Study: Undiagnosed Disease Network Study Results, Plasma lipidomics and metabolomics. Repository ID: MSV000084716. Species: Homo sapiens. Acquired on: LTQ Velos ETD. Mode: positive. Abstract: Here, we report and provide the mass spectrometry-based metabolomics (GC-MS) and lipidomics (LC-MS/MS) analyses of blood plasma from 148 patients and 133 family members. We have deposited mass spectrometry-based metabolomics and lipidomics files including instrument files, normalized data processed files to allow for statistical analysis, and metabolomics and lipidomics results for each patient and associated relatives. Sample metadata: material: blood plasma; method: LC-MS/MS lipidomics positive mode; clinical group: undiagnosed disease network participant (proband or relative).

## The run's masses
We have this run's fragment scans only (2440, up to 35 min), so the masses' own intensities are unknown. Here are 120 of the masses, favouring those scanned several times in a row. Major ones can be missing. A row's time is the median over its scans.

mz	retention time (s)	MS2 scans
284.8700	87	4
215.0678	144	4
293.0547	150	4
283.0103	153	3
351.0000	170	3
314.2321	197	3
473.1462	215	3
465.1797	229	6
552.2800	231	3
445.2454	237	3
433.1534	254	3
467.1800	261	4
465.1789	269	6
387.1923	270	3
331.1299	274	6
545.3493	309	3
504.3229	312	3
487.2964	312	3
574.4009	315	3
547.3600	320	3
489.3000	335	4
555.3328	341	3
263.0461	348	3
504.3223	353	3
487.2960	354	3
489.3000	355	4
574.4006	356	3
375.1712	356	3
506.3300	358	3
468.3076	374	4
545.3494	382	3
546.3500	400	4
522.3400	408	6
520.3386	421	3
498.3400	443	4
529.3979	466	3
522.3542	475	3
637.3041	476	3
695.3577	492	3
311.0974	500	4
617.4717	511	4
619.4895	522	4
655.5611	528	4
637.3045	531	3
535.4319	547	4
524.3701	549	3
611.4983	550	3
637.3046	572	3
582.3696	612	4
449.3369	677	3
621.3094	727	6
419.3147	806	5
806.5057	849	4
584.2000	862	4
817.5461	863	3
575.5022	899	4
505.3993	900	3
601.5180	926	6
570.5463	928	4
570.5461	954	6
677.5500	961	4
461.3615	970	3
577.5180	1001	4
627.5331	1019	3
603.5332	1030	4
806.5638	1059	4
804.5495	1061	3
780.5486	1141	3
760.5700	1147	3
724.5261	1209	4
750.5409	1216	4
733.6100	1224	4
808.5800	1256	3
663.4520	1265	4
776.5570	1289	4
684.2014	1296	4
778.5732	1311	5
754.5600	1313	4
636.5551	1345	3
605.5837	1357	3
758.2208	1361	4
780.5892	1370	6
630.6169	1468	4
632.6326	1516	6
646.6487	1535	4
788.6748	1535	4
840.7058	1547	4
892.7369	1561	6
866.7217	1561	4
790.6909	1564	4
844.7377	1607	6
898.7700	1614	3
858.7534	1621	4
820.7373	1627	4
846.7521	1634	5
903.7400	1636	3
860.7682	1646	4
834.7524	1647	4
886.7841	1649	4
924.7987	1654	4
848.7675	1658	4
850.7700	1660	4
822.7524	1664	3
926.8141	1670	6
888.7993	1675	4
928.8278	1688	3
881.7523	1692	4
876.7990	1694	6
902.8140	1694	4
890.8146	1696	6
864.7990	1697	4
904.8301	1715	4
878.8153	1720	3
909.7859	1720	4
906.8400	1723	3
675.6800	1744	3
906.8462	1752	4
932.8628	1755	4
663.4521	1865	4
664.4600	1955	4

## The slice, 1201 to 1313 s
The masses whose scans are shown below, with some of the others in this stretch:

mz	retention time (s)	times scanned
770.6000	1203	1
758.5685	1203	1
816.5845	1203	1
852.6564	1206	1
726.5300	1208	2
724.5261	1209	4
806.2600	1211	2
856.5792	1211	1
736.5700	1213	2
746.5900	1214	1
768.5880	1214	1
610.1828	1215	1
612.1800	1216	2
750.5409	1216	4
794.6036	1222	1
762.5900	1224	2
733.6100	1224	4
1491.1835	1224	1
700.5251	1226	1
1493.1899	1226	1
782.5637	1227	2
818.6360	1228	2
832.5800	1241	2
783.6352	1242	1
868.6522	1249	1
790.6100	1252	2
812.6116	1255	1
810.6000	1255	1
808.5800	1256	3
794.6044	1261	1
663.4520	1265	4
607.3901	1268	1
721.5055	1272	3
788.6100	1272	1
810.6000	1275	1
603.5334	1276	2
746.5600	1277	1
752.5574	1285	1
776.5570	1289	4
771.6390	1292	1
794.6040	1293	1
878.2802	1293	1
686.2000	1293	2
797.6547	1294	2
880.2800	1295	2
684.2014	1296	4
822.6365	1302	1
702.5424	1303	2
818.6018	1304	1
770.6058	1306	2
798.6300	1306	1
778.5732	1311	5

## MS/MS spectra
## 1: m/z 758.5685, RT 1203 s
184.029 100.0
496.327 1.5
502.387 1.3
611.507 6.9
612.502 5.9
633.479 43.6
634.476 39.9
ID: Tentative composition C42H81NO8P+. Confidence 0.80. Class: Glycerophospholipids. A better scan would help confirm this.
Peak formulas, by exact mass:
- 184.029 C8H9O3P+•

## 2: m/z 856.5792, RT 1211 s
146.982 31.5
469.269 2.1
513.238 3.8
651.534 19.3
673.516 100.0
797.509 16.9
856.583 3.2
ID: Tentatively the lipid PC 40:6 (C48H84NO8P, [M+Na]+). Confidence 0.61.
Peak formulas, by exact mass:
- 856.583 C48H84NNaO8P+ precursor
- 797.509 C45H75NaO8P+ (C3H9N lost)
- 146.982 C2H5NaO4P+

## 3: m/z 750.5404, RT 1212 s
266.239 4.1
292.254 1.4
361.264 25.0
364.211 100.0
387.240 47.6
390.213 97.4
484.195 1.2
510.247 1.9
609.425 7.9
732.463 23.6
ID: Tentative composition C43H77NO7P+. A better scan would help confirm this.

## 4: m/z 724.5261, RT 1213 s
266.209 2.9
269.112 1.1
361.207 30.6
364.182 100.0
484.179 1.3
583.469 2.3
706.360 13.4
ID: Tentatively the lipid PE 36:3 (C41H76NO8P, [M+H-H2O]+). Confidence 0.68.

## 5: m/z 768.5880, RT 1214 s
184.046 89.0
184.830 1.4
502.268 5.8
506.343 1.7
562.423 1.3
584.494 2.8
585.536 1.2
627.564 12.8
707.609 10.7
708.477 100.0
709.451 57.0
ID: Tentative composition C44H83NO7P+. Some main peaks are unassigned, so the spectrum may be mixed.

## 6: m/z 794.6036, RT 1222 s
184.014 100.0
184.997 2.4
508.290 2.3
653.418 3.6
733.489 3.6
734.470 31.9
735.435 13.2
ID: Tentatively the lipid PC 38:3 (C46H86NO8P, [M+H-H2O]+). Confidence 0.60.

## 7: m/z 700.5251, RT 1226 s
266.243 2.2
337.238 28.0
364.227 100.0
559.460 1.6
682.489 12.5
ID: Likely the lipid PE 34:1 (C39H76NO8P, [M+H-H2O]+). Confidence 0.78.
Peak formulas, by exact mass:
- 364.227 C24H30NO2+
- 337.238 C20H33O4+

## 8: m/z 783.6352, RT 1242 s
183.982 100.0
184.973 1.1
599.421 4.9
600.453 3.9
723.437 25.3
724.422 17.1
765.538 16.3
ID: Ion formula C45H88N2O6P+; adduct and structure open. A better scan would help confirm this. Some main peaks are unassigned, so the spectrum may be mixed.

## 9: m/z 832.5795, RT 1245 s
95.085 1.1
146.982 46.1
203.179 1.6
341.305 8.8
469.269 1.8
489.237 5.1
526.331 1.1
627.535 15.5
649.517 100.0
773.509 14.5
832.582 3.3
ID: Tentatively the lipid PC 38:4 (C46H84NO8P, [M+Na]+). Confidence 0.50.
Peak formulas, by exact mass:
- 832.582 C46H84NNaO8P+ precursor
- 773.509 C43H75NaO8P+ (C3H9N lost)
- 627.535 C41H71O4+
- 489.237 C25H39NaO6P+
- 341.305 C21H41O3+
- 146.982 C2H5NaO4P+

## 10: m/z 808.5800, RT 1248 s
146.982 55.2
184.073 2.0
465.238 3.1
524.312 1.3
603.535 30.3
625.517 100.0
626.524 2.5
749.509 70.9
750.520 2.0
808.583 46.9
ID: Ion formula C44H84NNaO8P+; adduct and structure open. Confidence 0.95. Class: Glycerophospholipids.
Peak formulas, by exact mass:
- 808.583 C44H84NNaO8P+ precursor
- 749.509 C41H75NaO8P+ (C3H9N lost)
- 603.535 C39H71O4+
- 146.982 C2H5NaO4P+

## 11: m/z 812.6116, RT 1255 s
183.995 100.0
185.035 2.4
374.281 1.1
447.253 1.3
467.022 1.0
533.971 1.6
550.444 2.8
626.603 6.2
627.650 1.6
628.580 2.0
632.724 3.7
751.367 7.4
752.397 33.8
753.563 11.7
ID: Tentative composition C44H88NNaO8P+.

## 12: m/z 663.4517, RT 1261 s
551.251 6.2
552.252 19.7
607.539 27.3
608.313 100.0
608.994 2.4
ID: Ion formula C42H64O4P+; adduct and structure open. A better scan would help confirm this. Some main peaks are unassigned, so the spectrum may be mixed.

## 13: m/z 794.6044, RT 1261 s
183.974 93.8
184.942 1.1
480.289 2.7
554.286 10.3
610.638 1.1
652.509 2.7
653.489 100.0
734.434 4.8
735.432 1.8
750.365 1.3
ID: Tentative composition C46H85NO7P+. This ion alone may not settle the call. Some main peaks are unassigned, so the spectrum may be mixed.

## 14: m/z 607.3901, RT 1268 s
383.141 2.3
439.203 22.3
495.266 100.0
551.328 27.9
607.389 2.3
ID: C38H56O4P+; most likely C38H55O4P as [M+H]+. No structure assigned. Confidence 0.88.
Peak formulas, by exact mass:
- 607.389 C38H56O4P+ precursor
- 551.328 C34H48O4P+ (C4H8 lost)
- 495.266 C30H40O4P+ (C8H16 lost)
- 439.203 C26H32O4P+ (C12H24 lost)
Ranked candidates for C38H55O4P [M+H]+:
- 16% CC(C)(C)c1ccc(OP(=O)(Oc2ccc(C(C)(C)C)cc2C(C)(C)C)Oc2ccc(C(C)(C)C)cc2C(C)(C)C)cc1 (in silico)
- 4% (2-tert-butylphenyl) bis(2,4-ditert-butylphenyl) phosphate, CC(C)(C)c1ccc(OP(=O)(Oc2ccccc2C(C)(C)C)Oc2ccc(C(C)(C)C)cc2C(C)(C)C)c(C(C)(C)C)c1
- 80% other

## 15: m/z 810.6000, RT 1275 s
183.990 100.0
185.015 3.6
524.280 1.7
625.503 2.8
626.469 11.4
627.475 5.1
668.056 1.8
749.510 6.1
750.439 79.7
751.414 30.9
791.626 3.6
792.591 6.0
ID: Ion formula C46H85NO8P+; adduct and structure open. A better scan would help confirm this.

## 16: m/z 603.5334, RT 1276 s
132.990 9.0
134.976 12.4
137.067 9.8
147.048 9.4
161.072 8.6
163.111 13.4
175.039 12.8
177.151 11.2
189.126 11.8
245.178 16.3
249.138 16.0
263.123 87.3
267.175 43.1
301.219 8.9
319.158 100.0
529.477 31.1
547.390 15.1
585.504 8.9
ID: Ion formula C39H71O4+; adduct and structure open. A better scan would help confirm this. Some main peaks are unassigned, so the spectrum may be mixed.

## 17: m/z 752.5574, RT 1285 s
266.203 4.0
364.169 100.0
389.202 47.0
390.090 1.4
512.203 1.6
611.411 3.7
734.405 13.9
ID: Tentative composition C43H79NO7P+. A better scan would help confirm this.

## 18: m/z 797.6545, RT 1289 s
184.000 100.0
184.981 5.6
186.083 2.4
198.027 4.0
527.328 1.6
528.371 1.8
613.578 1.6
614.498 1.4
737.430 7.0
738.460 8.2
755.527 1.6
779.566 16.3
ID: Tentatively the lipid SM 41:3;O2 (C46H89N2O6P, [M+H]+). A better scan would help confirm this. Confidence 0.57.
Peak formulas, by exact mass:
- 184.000 C3H7NO6P+

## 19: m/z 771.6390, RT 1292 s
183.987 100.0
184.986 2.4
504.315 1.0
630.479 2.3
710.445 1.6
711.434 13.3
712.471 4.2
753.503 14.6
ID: Tentative composition C44H88N2O6P+. A better scan would help confirm this.

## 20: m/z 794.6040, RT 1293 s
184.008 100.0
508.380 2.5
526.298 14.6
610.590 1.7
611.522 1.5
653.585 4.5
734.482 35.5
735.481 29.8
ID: Tentative composition C46H85NO7P+. A better scan would help confirm this.

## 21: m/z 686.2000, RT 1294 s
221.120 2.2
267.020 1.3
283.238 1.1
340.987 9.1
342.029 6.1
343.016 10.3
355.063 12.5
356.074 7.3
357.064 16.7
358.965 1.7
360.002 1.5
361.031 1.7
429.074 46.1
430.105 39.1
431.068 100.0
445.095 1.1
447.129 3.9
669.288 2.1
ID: Likely siloxane background ion. A better scan would help confirm this. Confidence 0.93.

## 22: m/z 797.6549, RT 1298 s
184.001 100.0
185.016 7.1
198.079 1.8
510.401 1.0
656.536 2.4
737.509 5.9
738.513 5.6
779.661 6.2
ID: Tentative composition C46H90N2O6P+. A better scan would help confirm this.

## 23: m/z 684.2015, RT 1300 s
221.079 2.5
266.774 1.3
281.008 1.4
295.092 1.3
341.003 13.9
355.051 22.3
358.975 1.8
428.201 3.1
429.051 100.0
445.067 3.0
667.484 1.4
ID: Likely siloxane background ion. A better scan would help confirm this. Confidence 0.93.

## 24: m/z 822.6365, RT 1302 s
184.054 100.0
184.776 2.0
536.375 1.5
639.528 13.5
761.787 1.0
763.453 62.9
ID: Tentative composition C48H89NO7P+. A better scan would help confirm this.

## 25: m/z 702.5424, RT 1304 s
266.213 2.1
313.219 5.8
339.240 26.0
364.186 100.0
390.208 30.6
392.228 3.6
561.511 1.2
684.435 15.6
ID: Ion formula C39H77NO7P+; adduct and structure open. A better scan would help confirm this.

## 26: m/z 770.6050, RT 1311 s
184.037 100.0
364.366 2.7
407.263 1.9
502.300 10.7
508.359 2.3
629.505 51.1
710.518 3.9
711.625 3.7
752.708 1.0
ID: Tentative composition C44H85NO7P+.
Peak formulas, by exact mass:
- 184.037 C4H11NO5P+

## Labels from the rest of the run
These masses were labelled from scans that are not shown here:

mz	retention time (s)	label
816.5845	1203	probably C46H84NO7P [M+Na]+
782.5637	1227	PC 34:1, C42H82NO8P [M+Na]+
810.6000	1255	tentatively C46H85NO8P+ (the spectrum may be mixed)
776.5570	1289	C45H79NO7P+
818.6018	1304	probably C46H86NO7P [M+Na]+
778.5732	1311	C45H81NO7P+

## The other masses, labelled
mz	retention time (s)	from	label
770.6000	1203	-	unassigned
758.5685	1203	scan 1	tentatively C42H81NO8P+
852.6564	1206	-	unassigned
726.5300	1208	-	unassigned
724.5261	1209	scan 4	tentatively PE 36:3, C41H76NO8P [M+H-H2O]+
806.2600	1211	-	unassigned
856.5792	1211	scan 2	tentatively PC 40:6, C48H84NO8P [M+Na]+
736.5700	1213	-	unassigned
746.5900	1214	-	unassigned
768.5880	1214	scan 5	tentatively C44H83NO7P+ (the spectrum may be mixed)
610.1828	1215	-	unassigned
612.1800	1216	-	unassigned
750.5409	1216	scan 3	tentatively C43H77NO7P+
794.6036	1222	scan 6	tentatively PC 38:3, C46H86NO8P [M+H-H2O]+
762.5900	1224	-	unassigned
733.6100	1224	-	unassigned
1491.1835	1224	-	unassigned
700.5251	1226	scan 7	likely PE 34:1, C39H76NO8P [M+H-H2O]+
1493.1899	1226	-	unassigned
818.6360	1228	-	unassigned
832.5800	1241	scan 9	tentatively PC 38:4, C46H84NO8P [M+Na]+
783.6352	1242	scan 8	probably C45H88N2O6P+ (the spectrum may be mixed)
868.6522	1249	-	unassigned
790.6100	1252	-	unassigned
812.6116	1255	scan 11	tentatively C44H88NNaO8P+
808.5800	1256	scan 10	C44H84NNaO8P+
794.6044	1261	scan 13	tentatively C46H85NO7P+ (the spectrum may be mixed)
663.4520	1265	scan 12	probably C42H64O4P+ (the spectrum may be mixed)
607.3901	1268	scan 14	probably C38H55O4P [M+H]+
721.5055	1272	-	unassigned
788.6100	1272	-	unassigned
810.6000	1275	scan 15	probably C46H85NO8P+
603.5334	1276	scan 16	probably C39H71O4+ (the spectrum may be mixed)
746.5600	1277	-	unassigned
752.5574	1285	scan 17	tentatively C43H79NO7P+
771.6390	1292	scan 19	tentatively C44H88N2O6P+
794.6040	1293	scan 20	tentatively C46H85NO7P+
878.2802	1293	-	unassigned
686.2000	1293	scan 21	probably a siloxane background ion
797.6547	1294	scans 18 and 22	tentatively SM 41:3;O2, C46H89N2O6P [M+H]+
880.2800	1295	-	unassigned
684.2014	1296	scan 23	probably a siloxane background ion
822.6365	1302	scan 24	tentatively C48H89NO7P+
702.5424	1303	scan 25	probably C39H77NO7P+
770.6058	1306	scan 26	tentatively C44H85NO7P+
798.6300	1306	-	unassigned